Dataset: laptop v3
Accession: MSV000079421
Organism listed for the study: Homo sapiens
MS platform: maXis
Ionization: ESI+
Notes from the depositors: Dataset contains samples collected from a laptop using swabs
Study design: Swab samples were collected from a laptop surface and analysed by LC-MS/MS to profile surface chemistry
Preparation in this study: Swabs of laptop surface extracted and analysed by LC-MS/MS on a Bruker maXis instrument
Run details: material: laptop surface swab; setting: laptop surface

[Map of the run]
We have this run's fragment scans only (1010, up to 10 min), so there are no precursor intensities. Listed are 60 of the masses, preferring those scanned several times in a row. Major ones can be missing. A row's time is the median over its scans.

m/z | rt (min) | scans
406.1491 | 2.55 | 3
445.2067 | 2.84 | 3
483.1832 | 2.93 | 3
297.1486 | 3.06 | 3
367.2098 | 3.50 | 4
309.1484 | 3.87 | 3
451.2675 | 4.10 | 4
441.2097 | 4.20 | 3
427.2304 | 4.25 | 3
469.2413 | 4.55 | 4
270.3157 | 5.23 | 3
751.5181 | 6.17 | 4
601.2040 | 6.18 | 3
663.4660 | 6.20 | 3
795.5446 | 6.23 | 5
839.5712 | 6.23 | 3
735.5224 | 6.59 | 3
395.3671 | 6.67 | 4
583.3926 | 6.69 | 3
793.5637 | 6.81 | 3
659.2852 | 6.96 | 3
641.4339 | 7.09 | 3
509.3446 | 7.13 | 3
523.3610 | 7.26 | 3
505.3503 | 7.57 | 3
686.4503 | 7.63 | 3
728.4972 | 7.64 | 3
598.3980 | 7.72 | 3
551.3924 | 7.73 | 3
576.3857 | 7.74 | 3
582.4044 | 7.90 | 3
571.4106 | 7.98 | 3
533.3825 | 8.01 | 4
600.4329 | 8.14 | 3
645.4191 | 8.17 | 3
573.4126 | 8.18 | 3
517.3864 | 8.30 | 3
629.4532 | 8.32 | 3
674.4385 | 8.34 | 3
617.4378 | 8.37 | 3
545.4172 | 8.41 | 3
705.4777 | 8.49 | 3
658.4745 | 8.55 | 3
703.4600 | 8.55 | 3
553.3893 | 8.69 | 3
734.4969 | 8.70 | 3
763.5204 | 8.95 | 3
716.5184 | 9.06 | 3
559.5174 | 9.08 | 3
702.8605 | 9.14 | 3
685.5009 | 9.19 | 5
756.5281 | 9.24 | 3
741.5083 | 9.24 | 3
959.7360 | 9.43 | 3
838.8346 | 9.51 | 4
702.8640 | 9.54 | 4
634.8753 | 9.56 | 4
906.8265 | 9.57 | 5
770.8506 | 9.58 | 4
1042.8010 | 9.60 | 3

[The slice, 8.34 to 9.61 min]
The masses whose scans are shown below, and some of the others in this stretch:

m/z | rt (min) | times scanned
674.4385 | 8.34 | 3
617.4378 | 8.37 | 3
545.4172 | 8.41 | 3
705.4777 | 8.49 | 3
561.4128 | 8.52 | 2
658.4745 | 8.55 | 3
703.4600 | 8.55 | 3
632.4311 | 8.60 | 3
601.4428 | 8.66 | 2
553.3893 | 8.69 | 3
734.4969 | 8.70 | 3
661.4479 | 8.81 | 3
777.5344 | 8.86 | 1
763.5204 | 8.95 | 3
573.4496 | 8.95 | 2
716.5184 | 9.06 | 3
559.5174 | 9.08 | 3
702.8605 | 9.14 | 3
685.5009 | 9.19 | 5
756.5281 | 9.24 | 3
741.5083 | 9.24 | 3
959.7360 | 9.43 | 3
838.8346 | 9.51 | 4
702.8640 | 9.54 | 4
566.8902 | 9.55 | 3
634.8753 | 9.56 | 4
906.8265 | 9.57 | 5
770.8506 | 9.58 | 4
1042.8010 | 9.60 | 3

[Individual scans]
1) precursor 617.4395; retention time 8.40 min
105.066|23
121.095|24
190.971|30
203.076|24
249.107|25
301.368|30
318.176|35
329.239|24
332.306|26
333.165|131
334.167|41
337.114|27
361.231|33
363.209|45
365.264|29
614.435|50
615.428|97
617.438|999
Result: Fragments with one fitting formula: 105.066 C3H9N2O2+.

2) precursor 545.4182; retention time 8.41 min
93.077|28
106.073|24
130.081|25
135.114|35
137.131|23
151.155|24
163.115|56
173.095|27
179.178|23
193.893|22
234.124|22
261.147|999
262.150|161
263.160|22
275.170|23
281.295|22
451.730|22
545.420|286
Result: Tentative composition C32H58NaO5+. Confidence 0.73.

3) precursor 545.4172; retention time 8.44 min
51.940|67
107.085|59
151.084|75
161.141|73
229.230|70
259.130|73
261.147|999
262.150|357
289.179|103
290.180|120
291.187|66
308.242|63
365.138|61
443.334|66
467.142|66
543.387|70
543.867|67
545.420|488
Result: Tentative composition C32H58NaO5+. A better scan would help confirm this. Confidence 0.72.
Peaks:
  545.420: C32H58NaO5+ precursor
  289.179: C18H25O3+
  259.130: C14H20NaO3+
  107.085: C8H11+

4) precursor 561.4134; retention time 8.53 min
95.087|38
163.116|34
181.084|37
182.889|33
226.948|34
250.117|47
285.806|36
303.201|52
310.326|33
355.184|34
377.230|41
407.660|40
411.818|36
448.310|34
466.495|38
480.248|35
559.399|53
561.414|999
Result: Tentative composition C34H57O6+. A better scan would help confirm this.

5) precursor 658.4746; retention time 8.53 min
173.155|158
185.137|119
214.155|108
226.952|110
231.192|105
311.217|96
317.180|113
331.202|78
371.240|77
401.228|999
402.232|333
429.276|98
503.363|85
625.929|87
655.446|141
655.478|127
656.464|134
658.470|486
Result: Tentative composition C38H66NaO7+. The selected precursor is its M+1 isotope peak.

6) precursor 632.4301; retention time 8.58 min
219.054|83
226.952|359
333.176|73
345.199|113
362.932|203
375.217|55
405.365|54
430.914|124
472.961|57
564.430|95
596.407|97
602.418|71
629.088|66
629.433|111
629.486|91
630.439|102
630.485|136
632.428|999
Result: Mass differences fit CH2O to 602.418, 2 H2O to 596.407.

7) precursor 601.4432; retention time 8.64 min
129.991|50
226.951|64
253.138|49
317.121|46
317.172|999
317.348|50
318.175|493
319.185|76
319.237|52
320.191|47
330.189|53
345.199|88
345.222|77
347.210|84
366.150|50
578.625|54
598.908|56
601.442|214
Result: Tentative composition C37H61O6+. A better scan would help confirm this.

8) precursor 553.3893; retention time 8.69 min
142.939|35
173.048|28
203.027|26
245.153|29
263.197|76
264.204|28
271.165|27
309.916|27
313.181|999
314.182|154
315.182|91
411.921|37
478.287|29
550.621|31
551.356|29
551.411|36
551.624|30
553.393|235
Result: Tentative composition C30H58NaO5S+. Confidence 0.71.
Candidates for C30H58O5S [M+Na]+, with the chance of each:
  Didodecyl 3,3'-sulphinylbispropionate, CCCCCCCCCCCCOC(=O)CC[S+]([O-])CCC(=O)OCCCCCCCCCCCC 0.37
  something else 0.63
Peaks:
  553.393: C30H58NaO5S+ precursor
  263.197: C15H28NaO2+

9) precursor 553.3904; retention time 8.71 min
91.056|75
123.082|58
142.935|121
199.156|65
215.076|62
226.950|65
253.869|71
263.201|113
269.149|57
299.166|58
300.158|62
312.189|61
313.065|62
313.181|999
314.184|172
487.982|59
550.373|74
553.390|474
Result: [M+Na]+ of C33H54O5; a weak lead is vitamin e succinate, Cc1c(C)c2c(c(C)c1OC(=O)CCC(=O)O)CCC(C)(CCCC(C)CCCC(C)CCCC(C)C)O2 or something close to it. A better scan would help confirm this. Confidence 0.55.
Peaks:
  553.390: C33H54NaO5+ precursor
  313.181: C20H25O3+
  263.201: C17H27O2+

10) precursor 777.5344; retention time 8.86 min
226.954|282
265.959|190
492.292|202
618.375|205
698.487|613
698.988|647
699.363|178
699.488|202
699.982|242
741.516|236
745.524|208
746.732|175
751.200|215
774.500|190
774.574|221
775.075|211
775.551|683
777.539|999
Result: Mass differences fit 2 H2O to 741.516, C6H6 to 699.488.

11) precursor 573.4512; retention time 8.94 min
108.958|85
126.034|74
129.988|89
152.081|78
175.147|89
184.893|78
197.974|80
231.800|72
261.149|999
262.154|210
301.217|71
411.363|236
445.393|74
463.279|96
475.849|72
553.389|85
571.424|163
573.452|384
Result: Tentative composition C36H61O5+. Confidence 0.63.
Peaks:
  573.452: C36H61O5+ precursor
  411.363: C29H47O+
  301.217: C20H29O2+
  261.149: C16H21O3+
  175.147: C13H19+

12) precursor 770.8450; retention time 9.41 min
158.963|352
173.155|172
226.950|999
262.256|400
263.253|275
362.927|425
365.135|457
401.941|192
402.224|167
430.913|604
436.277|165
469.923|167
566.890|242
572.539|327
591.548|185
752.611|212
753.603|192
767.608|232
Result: Reads as salt cluster ion (C11H7O18F6Na10+). A better scan would help confirm this. Confidence 0.64.

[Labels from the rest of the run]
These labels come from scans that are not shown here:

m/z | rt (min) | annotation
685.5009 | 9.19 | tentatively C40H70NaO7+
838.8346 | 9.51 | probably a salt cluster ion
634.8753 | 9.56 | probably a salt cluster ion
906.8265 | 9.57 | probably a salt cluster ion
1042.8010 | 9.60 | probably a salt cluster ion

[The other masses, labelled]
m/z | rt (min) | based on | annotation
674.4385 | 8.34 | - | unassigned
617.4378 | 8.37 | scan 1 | unassigned
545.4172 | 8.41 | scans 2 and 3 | tentatively C32H58NaO5+
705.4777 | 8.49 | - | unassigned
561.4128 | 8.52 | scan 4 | tentatively C34H57O6+
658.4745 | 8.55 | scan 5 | perhaps an isotope peak of C38H66NaO7+
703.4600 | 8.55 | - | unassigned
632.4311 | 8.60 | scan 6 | unassigned
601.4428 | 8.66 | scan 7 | tentatively C37H61O6+
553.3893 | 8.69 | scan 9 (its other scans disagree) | tentatively vitamin e succinate or an isomer, C33H54O5 [M+Na]+
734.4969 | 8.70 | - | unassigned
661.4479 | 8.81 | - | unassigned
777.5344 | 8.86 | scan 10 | unassigned
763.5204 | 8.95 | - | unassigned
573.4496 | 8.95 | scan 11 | tentatively C36H61O5+
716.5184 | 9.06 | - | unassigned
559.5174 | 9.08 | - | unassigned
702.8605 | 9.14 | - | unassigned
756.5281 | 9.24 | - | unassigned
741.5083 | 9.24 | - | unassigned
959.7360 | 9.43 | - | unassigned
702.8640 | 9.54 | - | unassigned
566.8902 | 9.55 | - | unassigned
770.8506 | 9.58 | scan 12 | probably a salt cluster ion